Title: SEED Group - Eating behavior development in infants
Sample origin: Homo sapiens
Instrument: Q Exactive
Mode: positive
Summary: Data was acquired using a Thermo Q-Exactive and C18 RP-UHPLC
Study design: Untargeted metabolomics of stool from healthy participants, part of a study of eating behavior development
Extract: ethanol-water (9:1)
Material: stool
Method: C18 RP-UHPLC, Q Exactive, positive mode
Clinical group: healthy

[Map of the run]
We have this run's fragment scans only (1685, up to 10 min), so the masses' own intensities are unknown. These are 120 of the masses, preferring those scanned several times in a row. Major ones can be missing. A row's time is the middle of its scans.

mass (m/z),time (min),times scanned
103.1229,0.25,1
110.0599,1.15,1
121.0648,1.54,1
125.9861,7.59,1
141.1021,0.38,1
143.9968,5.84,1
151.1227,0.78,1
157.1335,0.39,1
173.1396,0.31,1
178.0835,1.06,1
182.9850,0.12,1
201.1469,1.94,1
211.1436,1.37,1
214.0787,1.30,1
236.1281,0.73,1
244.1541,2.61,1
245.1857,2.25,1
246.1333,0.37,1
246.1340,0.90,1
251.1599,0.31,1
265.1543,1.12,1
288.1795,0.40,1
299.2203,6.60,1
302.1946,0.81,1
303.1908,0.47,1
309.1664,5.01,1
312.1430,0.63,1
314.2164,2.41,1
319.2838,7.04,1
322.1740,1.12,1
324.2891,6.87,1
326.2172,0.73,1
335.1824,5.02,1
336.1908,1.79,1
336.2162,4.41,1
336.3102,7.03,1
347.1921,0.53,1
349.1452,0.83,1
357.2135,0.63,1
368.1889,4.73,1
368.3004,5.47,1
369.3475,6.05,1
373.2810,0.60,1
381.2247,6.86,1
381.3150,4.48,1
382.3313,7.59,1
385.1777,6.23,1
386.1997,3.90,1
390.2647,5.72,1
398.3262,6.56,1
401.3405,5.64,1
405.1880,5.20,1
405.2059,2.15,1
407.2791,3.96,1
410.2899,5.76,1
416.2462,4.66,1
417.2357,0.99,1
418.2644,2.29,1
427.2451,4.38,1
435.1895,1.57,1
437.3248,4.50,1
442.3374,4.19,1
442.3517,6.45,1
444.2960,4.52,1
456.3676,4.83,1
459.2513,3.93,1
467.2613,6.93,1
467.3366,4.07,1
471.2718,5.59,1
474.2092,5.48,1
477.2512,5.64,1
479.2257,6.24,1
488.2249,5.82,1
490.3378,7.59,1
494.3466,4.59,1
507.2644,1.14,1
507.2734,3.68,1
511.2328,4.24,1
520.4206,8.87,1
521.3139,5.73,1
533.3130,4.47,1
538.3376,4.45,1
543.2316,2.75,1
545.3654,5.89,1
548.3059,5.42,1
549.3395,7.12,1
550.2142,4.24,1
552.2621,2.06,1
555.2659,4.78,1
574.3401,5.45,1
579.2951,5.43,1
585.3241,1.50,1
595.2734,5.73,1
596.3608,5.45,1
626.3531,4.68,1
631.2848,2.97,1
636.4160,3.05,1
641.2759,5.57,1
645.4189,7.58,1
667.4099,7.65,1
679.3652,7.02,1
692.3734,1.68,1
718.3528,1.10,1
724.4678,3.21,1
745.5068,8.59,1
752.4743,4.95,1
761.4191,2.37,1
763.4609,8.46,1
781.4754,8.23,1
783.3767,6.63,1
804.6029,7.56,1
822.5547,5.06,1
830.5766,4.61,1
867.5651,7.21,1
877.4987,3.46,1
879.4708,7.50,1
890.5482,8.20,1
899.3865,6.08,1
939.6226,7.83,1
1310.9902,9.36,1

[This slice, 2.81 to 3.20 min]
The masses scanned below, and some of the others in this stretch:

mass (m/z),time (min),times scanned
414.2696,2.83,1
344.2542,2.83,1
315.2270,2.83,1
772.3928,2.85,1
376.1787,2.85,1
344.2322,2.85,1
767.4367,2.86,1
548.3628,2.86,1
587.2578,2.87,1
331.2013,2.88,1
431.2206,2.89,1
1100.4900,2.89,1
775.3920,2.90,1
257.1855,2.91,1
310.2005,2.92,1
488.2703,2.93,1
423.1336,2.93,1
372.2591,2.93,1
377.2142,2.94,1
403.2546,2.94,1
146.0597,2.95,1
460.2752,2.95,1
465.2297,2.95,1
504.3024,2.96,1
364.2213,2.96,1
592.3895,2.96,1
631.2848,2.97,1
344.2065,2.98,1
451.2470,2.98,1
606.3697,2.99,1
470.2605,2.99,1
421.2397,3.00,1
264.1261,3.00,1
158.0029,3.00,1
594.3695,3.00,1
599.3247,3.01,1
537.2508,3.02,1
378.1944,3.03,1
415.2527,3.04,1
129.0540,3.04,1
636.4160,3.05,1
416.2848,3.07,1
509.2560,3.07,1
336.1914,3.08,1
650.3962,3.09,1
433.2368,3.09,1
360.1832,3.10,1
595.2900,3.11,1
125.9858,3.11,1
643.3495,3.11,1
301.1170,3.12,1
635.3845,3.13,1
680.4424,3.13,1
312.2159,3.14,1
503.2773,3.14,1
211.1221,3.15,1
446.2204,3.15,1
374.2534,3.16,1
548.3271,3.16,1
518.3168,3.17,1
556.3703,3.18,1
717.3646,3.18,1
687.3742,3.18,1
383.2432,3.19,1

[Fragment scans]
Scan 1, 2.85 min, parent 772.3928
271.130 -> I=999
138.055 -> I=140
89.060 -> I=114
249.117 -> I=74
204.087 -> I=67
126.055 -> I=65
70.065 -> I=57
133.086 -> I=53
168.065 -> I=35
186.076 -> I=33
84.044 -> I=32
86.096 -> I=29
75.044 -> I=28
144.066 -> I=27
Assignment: Best ion formula, uncertain: C32H63NNaO18+. This ion alone may not settle the call. Estimated probability 0.60.
Annotated peaks: m/z 204.087 C8H14NO5+ | m/z 138.055 C7H8NO2+ | m/z 133.086 C6H13O3+ | m/z 126.055 C6H8NO2+ | m/z 89.060 C4H9O2+ | m/z 70.065 C4H8N+

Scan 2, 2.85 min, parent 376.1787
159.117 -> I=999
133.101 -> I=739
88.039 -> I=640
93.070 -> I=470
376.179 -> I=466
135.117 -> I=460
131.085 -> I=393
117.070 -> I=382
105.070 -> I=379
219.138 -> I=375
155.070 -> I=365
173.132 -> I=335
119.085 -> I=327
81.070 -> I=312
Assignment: Best ion formula, uncertain: C17H30NO6S+. Estimated probability 0.78.
Annotated peaks: m/z 376.179 precursor | m/z 219.138 C14H19O2+ | m/z 173.132 C13H17+ | m/z 159.117 C12H15+ | m/z 155.070 C8H11O3+ | m/z 135.117 C10H15+ | m/z 133.101 C10H13+ | m/z 131.085 C10H11+ | m/z 119.085 C9H11+ | m/z 117.070 C9H9+ | m/z 105.070 C8H9+ | m/z 93.070 C7H9+ | m/z 88.039 C3H6NO2+ | m/z 81.070 C6H9+

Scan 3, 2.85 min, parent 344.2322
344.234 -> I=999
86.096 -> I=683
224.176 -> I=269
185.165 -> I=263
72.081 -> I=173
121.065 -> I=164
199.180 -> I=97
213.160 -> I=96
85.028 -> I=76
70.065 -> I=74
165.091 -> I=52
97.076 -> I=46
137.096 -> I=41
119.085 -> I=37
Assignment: Best ion formula, uncertain: C20H30N3O2+. Estimated probability 0.76.
Annotated peaks: m/z 344.234 precursor | m/z 224.176 C12H22N3O+ | m/z 213.160 C11H21N2O2+ | m/z 199.180 C11H23N2O+ | m/z 185.165 C10H21N2O+ | m/z 165.091 C10H13O2+ | m/z 137.096 C9H13O+ | m/z 121.065 C8H9O+ | m/z 119.085 C9H11+ | m/z 97.076 C5H9N2+ | m/z 86.096 C5H12N+ | m/z 85.028 C4H5O2+ | m/z 72.081 C4H10N+ | m/z 70.065 C4H8N+

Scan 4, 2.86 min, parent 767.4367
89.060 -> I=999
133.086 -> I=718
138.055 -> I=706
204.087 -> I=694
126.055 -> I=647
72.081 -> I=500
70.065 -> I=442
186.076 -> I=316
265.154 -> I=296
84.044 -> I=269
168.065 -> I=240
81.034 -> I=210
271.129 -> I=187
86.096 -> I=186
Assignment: By mass alone: 138.055 C7H8NO2+, 133.086 C6H13O3+, 126.055 C6H8NO2+, 89.060 C4H9O2+, 86.096 C5H12N+, 84.044 C4H6NO+, 81.034 C5H5O+, 72.081 C4H10N+, 70.065 C4H8N+. Commonly read as 133.086 (polyethylene glycol unit), 89.060 (polyethylene glycol unit), 86.096 (leucine or isoleucine immonium), though other structures fit.

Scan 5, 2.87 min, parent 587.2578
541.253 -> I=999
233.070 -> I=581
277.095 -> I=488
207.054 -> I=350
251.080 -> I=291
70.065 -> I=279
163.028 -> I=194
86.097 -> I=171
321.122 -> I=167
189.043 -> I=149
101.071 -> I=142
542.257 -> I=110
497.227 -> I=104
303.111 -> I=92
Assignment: Precursor loses CH2O2 to 541.253. By mass alone: 101.071 C4H9N2O+, 86.097 C5H12N+, 70.065 C4H8N+. Commonly read as 86.097 (leucine or isoleucine immonium), 70.065 (proline immonium), though other structures fit.

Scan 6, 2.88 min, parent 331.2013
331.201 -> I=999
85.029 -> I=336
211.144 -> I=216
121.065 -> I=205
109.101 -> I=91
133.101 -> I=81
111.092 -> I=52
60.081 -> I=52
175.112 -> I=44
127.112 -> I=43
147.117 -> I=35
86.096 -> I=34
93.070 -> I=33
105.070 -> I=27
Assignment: Best ion formula, uncertain: C19H27N2O3+. Estimated probability 0.63.
Annotated peaks: m/z 331.201 precursor | m/z 211.144 C11H19N2O2+ | m/z 175.112 C12H15O+ | m/z 147.117 C11H15+ | m/z 133.101 C10H13+ | m/z 127.112 C8H15O+ | m/z 121.065 C8H9O+ | m/z 111.092 C6H11N2+ | m/z 109.101 C8H13+ | m/z 105.070 C8H9+ | m/z 93.070 C7H9+ | m/z 86.096 C5H12N+ | m/z 85.029 C4H5O2+ | m/z 60.081 C3H10N+

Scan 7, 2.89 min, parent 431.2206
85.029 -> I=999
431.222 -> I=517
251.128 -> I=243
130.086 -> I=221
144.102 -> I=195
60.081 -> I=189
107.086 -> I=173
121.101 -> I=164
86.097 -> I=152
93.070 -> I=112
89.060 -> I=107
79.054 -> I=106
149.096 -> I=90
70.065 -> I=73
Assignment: Best ion formula, uncertain: C20H35N2O6S+. Estimated probability 0.59.
Annotated peaks: m/z 431.222 precursor | m/z 251.128 C14H19O4+ | m/z 149.096 C10H13O+ | m/z 144.102 C7H14NO2+ | m/z 130.086 C6H12NO2+ | m/z 107.086 C8H11+ | m/z 93.070 C7H9+ | m/z 89.060 C4H9O2+ | m/z 86.097 C5H12N+ | m/z 85.029 C4H5O2+ | m/z 79.054 C6H7+ | m/z 70.065 C4H8N+ | m/z 60.081 C3H10N+

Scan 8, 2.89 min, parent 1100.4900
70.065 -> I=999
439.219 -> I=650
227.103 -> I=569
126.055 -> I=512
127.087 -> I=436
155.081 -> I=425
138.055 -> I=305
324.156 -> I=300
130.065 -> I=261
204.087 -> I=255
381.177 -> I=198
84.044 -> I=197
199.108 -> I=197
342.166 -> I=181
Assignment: By mass alone: 155.081 C7H11N2O2+, 138.055 C7H8NO2+, 130.065 C9H8N+, 127.087 C6H11N2O+, 126.055 C6H8NO2+, 84.044 C4H6NO+, 70.065 C4H8N+. Commonly read as 130.065 (indole methylene), 84.044 (glutamate or glutamine fragment), 70.065 (proline immonium), though other structures fit.

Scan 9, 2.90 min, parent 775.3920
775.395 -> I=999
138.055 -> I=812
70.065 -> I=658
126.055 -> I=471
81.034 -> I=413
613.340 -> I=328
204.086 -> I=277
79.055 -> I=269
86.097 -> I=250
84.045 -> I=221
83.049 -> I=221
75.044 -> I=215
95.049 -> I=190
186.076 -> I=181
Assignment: Precursor loses C6H10O5 to 613.340. By mass alone: 138.055 C7H8NO2+, 126.055 C6H8NO2+, 95.049 C6H7O+, 86.097 C5H12N+, 84.045 C4H6NO+, 83.049 C5H7O+, 81.034 C5H5O+, 79.055 C6H7+, 75.044 C3H7O2+, 70.065 C4H8N+. Commonly read as 86.097 (leucine or isoleucine immonium), 84.045 (glutamate or glutamine fragment), 70.065 (proline immonium), though other structures fit.

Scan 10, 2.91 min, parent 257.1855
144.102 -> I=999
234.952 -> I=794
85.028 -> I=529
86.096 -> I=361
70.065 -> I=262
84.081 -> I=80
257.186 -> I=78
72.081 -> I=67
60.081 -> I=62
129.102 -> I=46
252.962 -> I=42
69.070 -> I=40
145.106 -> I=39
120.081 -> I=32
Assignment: Ion C13H25N2O3+, likely [M+H]+ of C13H24N2O3; structure open. Estimated probability 0.82. Likely class: Carboxylic acids and derivatives. This scan alone may not settle the call.
Annotated peaks: m/z 257.186 precursor | m/z 144.102 C7H14NO2+ | m/z 129.102 C6H13N2O+ | m/z 86.096 C5H12N+ | m/z 85.028 C4H5O2+ | m/z 84.081 C5H10N+ | m/z 72.081 C4H10N+ | m/z 70.065 C4H8N+ | m/z 69.070 C5H9+ | m/z 60.081 C3H10N+

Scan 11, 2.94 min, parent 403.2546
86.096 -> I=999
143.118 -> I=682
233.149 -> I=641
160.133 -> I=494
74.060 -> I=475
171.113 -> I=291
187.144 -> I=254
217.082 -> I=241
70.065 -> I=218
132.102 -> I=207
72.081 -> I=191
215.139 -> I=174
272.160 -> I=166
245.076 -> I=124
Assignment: Ion C18H35N4O6+, likely [M+H]+ of C18H34N4O6; structure open. Estimated probability 0.93. Likely class: Polypeptides.
Annotated peaks: m/z 272.160 C12H22N3O4+ | m/z 245.076 C9H13N2O6+ | m/z 233.149 C10H21N2O4+ | m/z 217.082 C8H13N2O5+ | m/z 215.139 C10H19N2O3+ | m/z 187.144 C9H19N2O2+ | m/z 171.113 C8H15N2O2+ | m/z 160.133 C8H18NO2+ | m/z 143.118 C7H15N2O+ | m/z 132.102 C6H14NO2+ | m/z 86.096 C5H12N+ | m/z 74.060 C3H8NO+ | m/z 72.081 C4H10N+ | m/z 70.065 C4H8N+

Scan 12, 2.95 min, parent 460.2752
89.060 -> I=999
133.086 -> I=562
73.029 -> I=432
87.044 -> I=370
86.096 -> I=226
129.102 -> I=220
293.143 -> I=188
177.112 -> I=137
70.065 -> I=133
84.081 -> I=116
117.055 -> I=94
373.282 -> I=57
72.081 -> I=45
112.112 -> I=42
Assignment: Best ion formula, uncertain: C19H42NO11+. Estimated probability 0.81.
Annotated peaks: m/z 177.112 C8H17O4+ | m/z 133.086 C6H13O3+ | m/z 117.055 C5H9O3+ | m/z 89.060 C4H9O2+ | m/z 87.044 C4H7O2+ | m/z 73.029 C3H5O2+

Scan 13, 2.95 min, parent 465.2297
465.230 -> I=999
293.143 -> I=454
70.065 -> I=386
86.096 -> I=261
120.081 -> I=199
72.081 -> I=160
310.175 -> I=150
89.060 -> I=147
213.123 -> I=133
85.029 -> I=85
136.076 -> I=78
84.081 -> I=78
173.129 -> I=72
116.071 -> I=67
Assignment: By mass alone: 173.129 C8H17N2O2+, 136.076 C8H10NO+, 120.081 C8H10N+, 116.071 C5H10NO2+, 89.060 C4H9O2+, 86.096 C5H12N+, 85.029 C4H5O2+, 84.081 C5H10N+, 72.081 C4H10N+, 70.065 C4H8N+. Commonly read as 136.076 (tyrosine immonium), 120.081 (phenylalanine immonium), 89.060 (polyethylene glycol unit), though other structures fit.

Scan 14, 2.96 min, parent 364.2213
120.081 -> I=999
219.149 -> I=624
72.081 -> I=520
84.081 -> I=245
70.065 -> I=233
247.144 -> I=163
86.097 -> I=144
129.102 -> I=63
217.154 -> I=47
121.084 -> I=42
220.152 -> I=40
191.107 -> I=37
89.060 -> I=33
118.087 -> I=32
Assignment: [M+H]+ of C19H29N3O4; a weak lead is Val-Phe-Val, CC(C)C(N)C(=O)NC(Cc1ccccc1)C(=O)NC(C(=O)O)C(C)C or something close to it. Estimated probability 0.52. Likely class: Polypeptides.
Annotated peaks: m/z 247.144 C14H19N2O2+ | m/z 219.149 C13H19N2O+ | m/z 217.154 C10H21N2O3+ | m/z 129.102 C6H13N2O+ | m/z 120.081 C8H10N+ | m/z 86.097 C5H12N+ | m/z 84.081 C5H10N+ | m/z 72.081 C4H10N+ | m/z 70.065 C4H8N+

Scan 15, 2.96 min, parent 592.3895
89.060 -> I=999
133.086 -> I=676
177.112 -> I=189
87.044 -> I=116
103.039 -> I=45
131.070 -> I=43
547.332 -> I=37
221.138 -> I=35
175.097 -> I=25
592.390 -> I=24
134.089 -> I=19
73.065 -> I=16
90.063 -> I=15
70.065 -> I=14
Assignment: Ion C26H58NO13+, likely [M+NH4]+ of C26H54O13; structure open. Estimated probability 0.77. Likely class: Organooxygen compounds.
Chance of each structure for C26H54O13 [M+NH4]+: CCOCCOCCOCCOCCOCCOCCOCCOCCOCCOCCOCCOCCO (0.43) | OCCOCCOCCOCCOCCOCCCCOCCOCCOCCOCCOCCOCCO (0.05) | something else (0.52)
Annotated peaks: m/z 592.390 precursor | m/z 177.112 C8H17O4+ | m/z 133.086 C6H13O3+ | m/z 131.070 C6H11O3+ | m/z 103.039 C4H7O3+ | m/z 89.060 C4H9O2+ | m/z 87.044 C4H7O2+

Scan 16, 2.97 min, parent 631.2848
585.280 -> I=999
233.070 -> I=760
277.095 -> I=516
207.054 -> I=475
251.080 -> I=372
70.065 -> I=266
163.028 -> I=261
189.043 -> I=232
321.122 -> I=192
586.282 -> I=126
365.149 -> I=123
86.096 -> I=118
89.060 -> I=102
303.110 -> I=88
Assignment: Precursor loses CH2O2 to 585.280. By mass alone: 89.060 C4H9O2+, 86.096 C5H12N+, 70.065 C4H8N+. Commonly read as 70.065 (proline immonium), though other structures fit.

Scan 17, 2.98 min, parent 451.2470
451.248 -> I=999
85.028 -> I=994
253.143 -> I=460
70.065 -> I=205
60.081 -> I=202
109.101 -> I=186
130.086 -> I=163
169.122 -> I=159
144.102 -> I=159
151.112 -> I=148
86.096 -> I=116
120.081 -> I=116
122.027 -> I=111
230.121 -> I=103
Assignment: Best ion formula, uncertain: C20H39N2O7S+. This ion alone may not settle the call. Estimated probability 0.70.
Annotated peaks: m/z 451.248 precursor | m/z 253.143 C14H21O4+ | m/z 230.121 C11H20NO2S+ | m/z 169.122 C10H17O2+ | m/z 151.112 C10H15O+ | m/z 144.102 C7H14NO2+ | m/z 130.086 C6H12NO2+ | m/z 122.027 C3H8NO2S+ | m/z 120.081 C8H10N+ | m/z 109.101 C8H13+ | m/z 86.096 C5H12N+ | m/z 85.028 C4H5O2+ | m/z 70.065 C4H8N+ | m/z 60.081 C3H10N+

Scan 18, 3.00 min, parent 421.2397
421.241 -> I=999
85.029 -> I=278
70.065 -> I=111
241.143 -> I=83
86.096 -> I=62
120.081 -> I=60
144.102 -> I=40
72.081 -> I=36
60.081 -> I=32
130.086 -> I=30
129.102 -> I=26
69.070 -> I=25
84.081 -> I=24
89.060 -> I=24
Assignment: By mass alone: 144.102 C7H14NO2+, 130.086 C6H12NO2+, 129.102 C6H13N2O+, 120.081 C8H10N+, 89.060 C4H9O2+, 86.096 C5H12N+, 85.029 C4H5O2+, 84.081 C5H10N+, 72.081 C4H10N+, 70.065 C4H8N+, 69.070 C5H9+, 60.081 C3H10N+. Commonly read as 120.081 (phenylalanine immonium), 86.096 (leucine or isoleucine immonium), 85.029 (the acylcarnitine marker), though other structures fit. Formula candidates: C16H33N6O7+ 0.15.

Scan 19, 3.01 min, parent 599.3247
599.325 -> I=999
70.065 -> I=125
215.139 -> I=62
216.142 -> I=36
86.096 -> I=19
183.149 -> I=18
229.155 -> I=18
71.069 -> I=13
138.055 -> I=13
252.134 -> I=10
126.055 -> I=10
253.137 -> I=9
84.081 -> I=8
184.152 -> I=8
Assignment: By mass alone: 138.055 C7H8NO2+, 126.055 C6H8NO2+, 86.096 C5H12N+, 84.081 C5H10N+, 70.065 C4H8N+. Commonly read as 70.065 (proline immonium), though other structures fit.

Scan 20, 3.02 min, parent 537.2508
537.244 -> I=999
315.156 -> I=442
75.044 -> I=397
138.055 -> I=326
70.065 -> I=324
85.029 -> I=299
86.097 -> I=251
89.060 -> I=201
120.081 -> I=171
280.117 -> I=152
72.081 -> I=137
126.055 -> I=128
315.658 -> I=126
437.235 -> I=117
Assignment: By mass alone: 138.055 C7H8NO2+, 126.055 C6H8NO2+, 120.081 C8H10N+, 89.060 C4H9O2+, 86.097 C5H12N+, 85.029 C4H5O2+, 75.044 C3H7O2+, 72.081 C4H10N+, 70.065 C4H8N+. Commonly read as 120.081 (phenylalanine immonium), 89.060 (polyethylene glycol unit), 86.097 (leucine or isoleucine immonium), though other structures fit.

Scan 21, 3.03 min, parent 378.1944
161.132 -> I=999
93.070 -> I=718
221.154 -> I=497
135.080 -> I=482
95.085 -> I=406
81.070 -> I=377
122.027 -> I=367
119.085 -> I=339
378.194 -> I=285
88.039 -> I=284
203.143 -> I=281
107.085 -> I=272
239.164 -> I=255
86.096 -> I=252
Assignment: Ion C17H32NO6S+, likely [M+H]+ of C17H31NO6S; structure open. Estimated probability 0.94. Likely class: Carboxylic acids and derivatives.
Annotated peaks: m/z 378.194 precursor | m/z 239.164 C14H23O3+ | m/z 221.154 C14H21O2+ | m/z 203.143 C14H19O+ | m/z 161.132 C12H17+ | m/z 135.080 C9H11O+ | m/z 122.027 C3H8NO2S+ | m/z 119.085 C9H11+ | m/z 107.085 C8H11+ | m/z 95.085 C7H11+ | m/z 93.070 C7H9+ | m/z 88.039 C3H6NO2+ | m/z 86.096 C5H12N+ | m/z 81.070 C6H9+

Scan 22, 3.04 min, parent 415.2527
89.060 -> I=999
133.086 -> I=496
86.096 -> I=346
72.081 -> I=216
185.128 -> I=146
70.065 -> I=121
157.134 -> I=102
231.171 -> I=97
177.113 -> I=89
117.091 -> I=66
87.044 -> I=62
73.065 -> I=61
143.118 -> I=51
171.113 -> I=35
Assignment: By mass alone: 157.134 C8H17N2O+, 143.118 C7H15N2O+, 133.086 C6H13O3+, 117.091 C6H13O2+, 89.060 C4H9O2+, 87.044 C4H7O2+, 86.096 C5H12N+, 73.065 C4H9O+, 72.081 C4H10N+, 70.065 C4H8N+. Commonly read as 133.086 (polyethylene glycol unit), 89.060 (polyethylene glycol unit), 86.096 (leucine or isoleucine immonium), though other structures fit.

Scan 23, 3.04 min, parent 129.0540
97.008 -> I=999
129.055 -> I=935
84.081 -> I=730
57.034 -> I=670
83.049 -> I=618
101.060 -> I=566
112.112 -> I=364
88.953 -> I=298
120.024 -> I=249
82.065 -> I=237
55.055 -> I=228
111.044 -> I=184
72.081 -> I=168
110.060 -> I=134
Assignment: Precursor loses H2O to 111.044, CO to 101.060, CH2O2 to 83.049, C2H2O3 to 55.055. By mass alone: 111.044 C6H7O2+, 101.060 C5H9O2+, 83.049 C5H7O+, 57.034 C3H5O+, 55.055 C4H7+.

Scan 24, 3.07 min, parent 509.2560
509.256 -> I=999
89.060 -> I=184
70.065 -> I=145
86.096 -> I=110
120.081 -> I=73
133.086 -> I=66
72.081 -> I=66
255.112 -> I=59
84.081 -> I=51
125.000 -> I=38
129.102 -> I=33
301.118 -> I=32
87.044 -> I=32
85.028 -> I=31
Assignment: By mass alone: 133.086 C6H13O3+, 129.102 C6H13N2O+, 120.081 C8H10N+, 89.060 C4H9O2+, 87.044 C4H7O2+, 86.096 C5H12N+, 85.028 C4H5O2+, 84.081 C5H10N+, 72.081 C4H10N+, 70.065 C4H8N+. Commonly read as 133.086 (polyethylene glycol unit), 120.081 (phenylalanine immonium), 89.060 (polyethylene glycol unit), though other structures fit.

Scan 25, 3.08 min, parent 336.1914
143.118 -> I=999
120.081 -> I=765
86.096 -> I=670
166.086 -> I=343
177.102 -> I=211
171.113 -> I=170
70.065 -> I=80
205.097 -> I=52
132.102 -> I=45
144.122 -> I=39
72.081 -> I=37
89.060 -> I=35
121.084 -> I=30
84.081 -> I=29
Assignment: [M+H]+ of C17H25N3O4; a weak lead is Gly-Leu-Phe, CC(C)CC(NC(=O)CN)C(=O)NC(Cc1ccccc1)C(=O)O or something close to it. Estimated probability 0.52. Likely class: Carboxylic acids and derivatives.
Chance of each structure for C17H25N3O4 [M+H]+: Gly-Leu-Phe, CC(C)CC(NC(=O)CN)C(=O)NC(Cc1ccccc1)C(=O)O (0.29) | Gly-Phe-Leu, CC(C)CC(NC(=O)C(Cc1ccccc1)NC(=O)CN)C(=O)O (0.05) | Gly-Phe-Ile, CCC(C)C(NC(=O)C(Cc1ccccc1)NC(=O)CN)C(=O)O (0.05) | Gly-Ile-Phe, CCC(C)C(NC(=O)CN)C(=O)NC(Cc1ccccc1)C(=O)O (0.05) | something else (0.56)
Annotated peaks: m/z 205.097 C11H13N2O2+ | m/z 177.102 C10H13N2O+ | m/z 171.113 C8H15N2O2+ | m/z 166.086 C9H12NO2+ | m/z 143.118 C7H15N2O+ | m/z 132.102 C6H14NO2+ | m/z 120.081 C8H10N+ | m/z 86.096 C5H12N+ | m/z 70.065 C4H8N+

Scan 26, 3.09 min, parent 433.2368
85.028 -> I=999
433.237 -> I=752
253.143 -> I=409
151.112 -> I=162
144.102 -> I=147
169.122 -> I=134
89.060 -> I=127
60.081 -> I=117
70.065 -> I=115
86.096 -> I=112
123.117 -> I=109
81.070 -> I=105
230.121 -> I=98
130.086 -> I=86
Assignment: Ion C20H37N2O6S+, likely [M+H]+ of C20H36N2O6S; structure open. Estimated probability 0.89.
Chance of each structure for C20H36N2O6S [M+H]+: CCCCCC=CC(CC(=O)OC(CC(=O)[O-])C[N+](C)(C)C)SCC(N)C(=O)O (in silico) (0.14) | CCCCCC=CC(CC(=O)OC(CCC(=O)[O-])[N+](C)(C)C)SCC(N)C(=O)O (in silico) (0.03) | something else (0.83)
Annotated peaks: m/z 433.237 precursor | m/z 253.143 C14H21O4+ | m/z 230.121 C11H20NO2S+ | m/z 169.122 C10H17O2+ | m/z 151.112 C10H15O+ | m/z 144.102 C7H14NO2+ | m/z 130.086 C6H12NO2+ | m/z 123.117 C9H15+ | m/z 89.060 C4H9O2+ | m/z 86.096 C5H12N+ | m/z 85.028 C4H5O2+ | m/z 81.070 C6H9+ | m/z 70.065 C4H8N+ | m/z 60.081 C3H10N+

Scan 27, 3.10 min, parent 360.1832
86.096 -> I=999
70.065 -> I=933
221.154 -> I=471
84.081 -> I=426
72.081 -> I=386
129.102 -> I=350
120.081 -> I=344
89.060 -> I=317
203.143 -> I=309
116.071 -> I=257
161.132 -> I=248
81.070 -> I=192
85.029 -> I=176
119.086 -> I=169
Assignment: Comes out with scan 21, and the two masses fit one molecule, C17H31NO6S, as [M+H]+ there and [M+H-H2O]+ here. That would make the ion C17H30NO5S+.
Annotated peaks: m/z 221.154 C14H21O2+ | m/z 203.143 C14H19O+ | m/z 161.132 C12H17+ | m/z 120.081 C8H10N+ | m/z 119.086 C9H11+ | m/z 116.071 C5H10NO2+ | m/z 86.096 C5H12N+ | m/z 85.029 C4H5O2+ | m/z 84.081 C5H10N+ | m/z 81.070 C6H9+ | m/z 72.081 C4H10N+ | m/z 70.065 C4H8N+

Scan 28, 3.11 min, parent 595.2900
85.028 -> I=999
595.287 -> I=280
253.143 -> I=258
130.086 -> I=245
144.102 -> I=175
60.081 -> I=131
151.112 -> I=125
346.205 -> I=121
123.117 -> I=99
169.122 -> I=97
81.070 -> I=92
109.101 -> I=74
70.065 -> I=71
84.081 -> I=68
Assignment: By mass alone: 169.122 C10H17O2+, 151.112 C10H15O+, 144.102 C7H14NO2+, 130.086 C6H12NO2+, 123.117 C9H15+, 109.101 C8H13+, 85.028 C4H5O2+, 84.081 C5H10N+, 81.070 C6H9+, 70.065 C4H8N+, 60.081 C3H10N+. Commonly read as 85.028 (the acylcarnitine marker), though other structures fit.

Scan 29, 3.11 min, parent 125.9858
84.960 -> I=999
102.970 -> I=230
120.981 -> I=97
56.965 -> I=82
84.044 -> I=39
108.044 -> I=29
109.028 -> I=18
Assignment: Reads as calcium adduct ion (CaC3H4NO2+). Estimated probability 0.65.

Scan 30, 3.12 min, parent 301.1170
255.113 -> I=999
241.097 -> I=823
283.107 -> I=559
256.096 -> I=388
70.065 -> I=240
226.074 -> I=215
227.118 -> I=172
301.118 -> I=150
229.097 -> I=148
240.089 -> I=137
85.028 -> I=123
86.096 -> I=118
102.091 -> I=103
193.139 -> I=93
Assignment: Ion C16H17N2O4+, likely [M+H]+ of C16H16N2O4; structure open. Estimated probability 0.87.
Annotated peaks: m/z 301.118 precursor | m/z 283.107 C16H15N2O3+ | m/z 255.113 C15H15N2O2+ | m/z 241.097 C14H13N2O2+ | m/z 240.089 C14H12N2O2+• | m/z 229.097 C13H13N2O2+ | m/z 227.118 C14H15N2O+ | m/z 226.074 C13H10N2O2+• | m/z 85.028 C4H5O2+ | m/z 70.065 C4H8N+

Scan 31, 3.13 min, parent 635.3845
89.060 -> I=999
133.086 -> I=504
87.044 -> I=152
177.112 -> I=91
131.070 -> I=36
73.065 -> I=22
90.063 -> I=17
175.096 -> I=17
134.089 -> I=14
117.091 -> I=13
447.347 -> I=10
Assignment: [M+H]+ of C28H58O15, probably HO-PEG14-OH, OCCOCCOCCOCCOCCOCCOCCOCCOCCOCCOCCOCCOCCOCCO. Estimated probability 0.83. Likely class: Organooxygen compounds.
Chance of each structure for C28H58O15 [M+H]+: HO-PEG14-OH, OCCOCCOCCOCCOCCOCCOCCOCCOCCOCCOCCOCCOCCOCCO (0.83) | something else (0.17)
Annotated peaks: m/z 177.112 C8H17O4+ | m/z 133.086 C6H13O3+ | m/z 89.060 C4H9O2+ | m/z 87.044 C4H7O2+

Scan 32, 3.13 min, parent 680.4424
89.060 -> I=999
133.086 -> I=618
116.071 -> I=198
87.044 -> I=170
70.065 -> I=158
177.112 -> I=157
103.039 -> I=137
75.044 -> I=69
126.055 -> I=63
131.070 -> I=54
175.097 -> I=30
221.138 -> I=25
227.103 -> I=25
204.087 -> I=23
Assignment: [M+NH4]+ of C30H62O15; a weak lead is OCCOCCOCCOCCOCCOCCOCCCCOCCOCCOCCOCCOCCOCCOCCO or something close to it. Estimated probability 0.52. Likely class: Organooxygen compounds.
Annotated peaks: m/z 177.112 C8H17O4+ | m/z 133.086 C6H13O3+ | m/z 131.070 C6H11O3+ | m/z 103.039 C4H7O3+ | m/z 89.060 C4H9O2+ | m/z 87.044 C4H7O2+ | m/z 75.044 C3H7O2+

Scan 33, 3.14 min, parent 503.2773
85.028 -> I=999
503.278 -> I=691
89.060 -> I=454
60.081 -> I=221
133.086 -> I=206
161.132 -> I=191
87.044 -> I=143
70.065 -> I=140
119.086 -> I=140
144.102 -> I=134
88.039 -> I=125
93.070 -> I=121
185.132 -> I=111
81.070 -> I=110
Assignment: By mass alone: 161.132 C12H17+, 144.102 C7H14NO2+, 133.086 C6H13O3+, 119.086 C9H11+, 93.070 C7H9+, 89.060 C4H9O2+, 88.039 C3H6NO2+, 87.044 C4H7O2+, 85.028 C4H5O2+, 81.070 C6H9+, 70.065 C4H8N+, 60.081 C3H10N+. Commonly read as 133.086 (polyethylene glycol unit), 89.060 (polyethylene glycol unit), 85.028 (the acylcarnitine marker), though other structures fit. Formula candidates: C24H43N2O7S+ 0.08.

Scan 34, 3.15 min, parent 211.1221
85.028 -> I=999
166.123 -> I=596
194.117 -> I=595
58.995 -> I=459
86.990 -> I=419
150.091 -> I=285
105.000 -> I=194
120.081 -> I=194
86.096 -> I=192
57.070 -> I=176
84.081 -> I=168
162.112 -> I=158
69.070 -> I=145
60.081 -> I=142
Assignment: By mass alone: 166.123 C10H16NO+, 150.091 C9H12NO+, 120.081 C8H10N+, 86.096 C5H12N+, 84.081 C5H10N+, 69.070 C5H9+, 60.081 C3H10N+, 57.070 C4H9+. Commonly read as 120.081 (phenylalanine immonium), 86.096 (leucine or isoleucine immonium), 84.081 (lysine or pipecolate immonium), though other structures fit.

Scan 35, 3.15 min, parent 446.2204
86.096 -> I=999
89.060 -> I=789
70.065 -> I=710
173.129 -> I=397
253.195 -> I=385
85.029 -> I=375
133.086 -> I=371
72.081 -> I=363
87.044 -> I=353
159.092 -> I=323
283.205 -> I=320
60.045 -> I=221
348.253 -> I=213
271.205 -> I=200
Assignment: By mass alone: 173.129 C8H17N2O2+, 159.092 C10H11N2+, 133.086 C6H13O3+, 89.060 C4H9O2+, 87.044 C4H7O2+, 86.096 C5H12N+, 85.029 C4H5O2+, 72.081 C4H10N+, 70.065 C4H8N+, 60.045 C2H6NO+. Commonly read as 159.092 (tryptophan immonium), 133.086 (polyethylene glycol unit), 89.060 (polyethylene glycol unit), though other structures fit.

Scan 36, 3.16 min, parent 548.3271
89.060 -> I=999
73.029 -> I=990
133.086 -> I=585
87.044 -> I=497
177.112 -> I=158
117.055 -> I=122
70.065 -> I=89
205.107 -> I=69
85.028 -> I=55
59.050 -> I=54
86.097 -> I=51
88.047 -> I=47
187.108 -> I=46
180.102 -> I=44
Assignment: Ion C23H50NO13+, likely [M+NH4]+ of C23H46O13; structure open. Estimated probability 0.86. Likely class: Carboxylic acids and derivatives.
Chance of each structure for C23H46O13 [M+NH4]+: O=COCCOCCOCCOCCOCCOCCOCCOCCOCCOCCOCCO (in silico) (0.20) | something else (0.80)
Annotated peaks: m/z 205.107 C9H17O5+ | m/z 180.102 C10H14NO2+ | m/z 177.112 C8H17O4+ | m/z 133.086 C6H13O3+ | m/z 117.055 C5H9O3+ | m/z 89.060 C4H9O2+ | m/z 87.044 C4H7O2+ | m/z 85.028 C4H5O2+ | m/z 73.029 C3H5O2+ | m/z 59.050 C3H7O+

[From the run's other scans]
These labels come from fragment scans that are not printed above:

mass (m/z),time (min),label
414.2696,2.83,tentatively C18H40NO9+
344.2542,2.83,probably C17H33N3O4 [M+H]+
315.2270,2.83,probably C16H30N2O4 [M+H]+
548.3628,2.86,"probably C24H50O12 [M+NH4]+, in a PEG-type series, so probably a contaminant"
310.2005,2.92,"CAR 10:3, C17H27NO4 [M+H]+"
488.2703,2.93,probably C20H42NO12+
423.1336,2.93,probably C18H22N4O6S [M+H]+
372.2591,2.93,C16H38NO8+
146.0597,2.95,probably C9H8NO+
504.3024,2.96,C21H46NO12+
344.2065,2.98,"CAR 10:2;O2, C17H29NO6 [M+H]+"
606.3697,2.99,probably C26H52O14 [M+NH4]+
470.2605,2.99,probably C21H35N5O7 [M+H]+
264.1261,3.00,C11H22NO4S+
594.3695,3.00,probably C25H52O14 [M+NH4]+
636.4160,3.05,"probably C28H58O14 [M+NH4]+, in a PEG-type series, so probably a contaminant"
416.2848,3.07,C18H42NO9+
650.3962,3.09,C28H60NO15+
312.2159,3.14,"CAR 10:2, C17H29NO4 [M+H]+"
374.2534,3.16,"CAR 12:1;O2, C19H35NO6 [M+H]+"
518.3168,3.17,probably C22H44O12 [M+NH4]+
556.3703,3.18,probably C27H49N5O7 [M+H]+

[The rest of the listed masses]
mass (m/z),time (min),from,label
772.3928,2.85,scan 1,tentatively C32H63NNaO18+
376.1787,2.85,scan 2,tentatively C17H30NO6S+
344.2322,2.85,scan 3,tentatively C20H30N3O2+
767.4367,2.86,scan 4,not assigned
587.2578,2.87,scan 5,not assigned
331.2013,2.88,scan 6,tentatively C19H27N2O3+
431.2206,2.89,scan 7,tentatively C20H35N2O6S+
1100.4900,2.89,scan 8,not assigned
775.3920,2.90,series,"likely a PEG-type polymer or detergent, in a series 44.026 Da apart in neutral mass"
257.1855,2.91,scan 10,probably C13H24N2O3 [M+H]+
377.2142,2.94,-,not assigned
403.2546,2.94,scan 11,probably C18H34N4O6 [M+H]+
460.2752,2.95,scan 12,tentatively C19H42NO11+
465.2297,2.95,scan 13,not assigned
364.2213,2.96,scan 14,"tentatively Val-Phe-Val or an isomer, C19H29N3O4 [M+H]+"
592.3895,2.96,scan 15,"probably C26H54O13 [M+NH4]+, in a PEG-type series, so probably a contaminant"
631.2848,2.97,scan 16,not assigned
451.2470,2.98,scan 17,tentatively C20H39N2O7S+
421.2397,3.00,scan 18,not assigned
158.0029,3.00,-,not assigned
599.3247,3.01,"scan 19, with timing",probably [M+Na]+ of the molecule that gives 594.3695 (C25H52O14)
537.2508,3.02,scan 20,not assigned
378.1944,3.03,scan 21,probably C17H31NO6S [M+H]+
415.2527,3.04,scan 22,not assigned
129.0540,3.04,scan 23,not assigned
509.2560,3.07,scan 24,not assigned
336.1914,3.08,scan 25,"tentatively Gly-Leu-Phe or an isomer, C17H25N3O4 [M+H]+"
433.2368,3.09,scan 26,probably C20H36N2O6S [M+H]+
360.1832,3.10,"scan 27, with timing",probably [M+H-H2O]+ of the molecule that gives 378.1944 (C17H31NO6S)
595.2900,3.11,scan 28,not assigned
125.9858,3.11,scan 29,probably a calcium adduct ion
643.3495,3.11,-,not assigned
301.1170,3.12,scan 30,probably C16H16N2O4 [M+H]+
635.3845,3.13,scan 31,"likely HO-PEG14-OH, C28H58O15 [M+H]+, usually a lab contaminant"
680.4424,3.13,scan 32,"tentatively OCCOCCOCCOCCOCCOCCOCCCCOCCOCCOCCOCCOCCOCCOCCO or an isomer, C30H62O15 [M+NH4]+, usually a lab contaminant"
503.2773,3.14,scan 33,not assigned
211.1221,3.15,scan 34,not assigned
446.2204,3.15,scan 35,not assigned
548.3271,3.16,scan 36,probably C23H46O13 [M+NH4]+
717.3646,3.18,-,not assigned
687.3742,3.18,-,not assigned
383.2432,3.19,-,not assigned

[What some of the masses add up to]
- At 3.00 min, 2 masses probably come from one molecule, C25H52O14: 594.3695 [M+NH4]+ and 599.3247 [M+Na]+.
- At 3.03 min, 2 masses probably come from one molecule, C17H31NO6S: 378.1944 [M+H]+ and 360.1832 [M+H-H2O]+.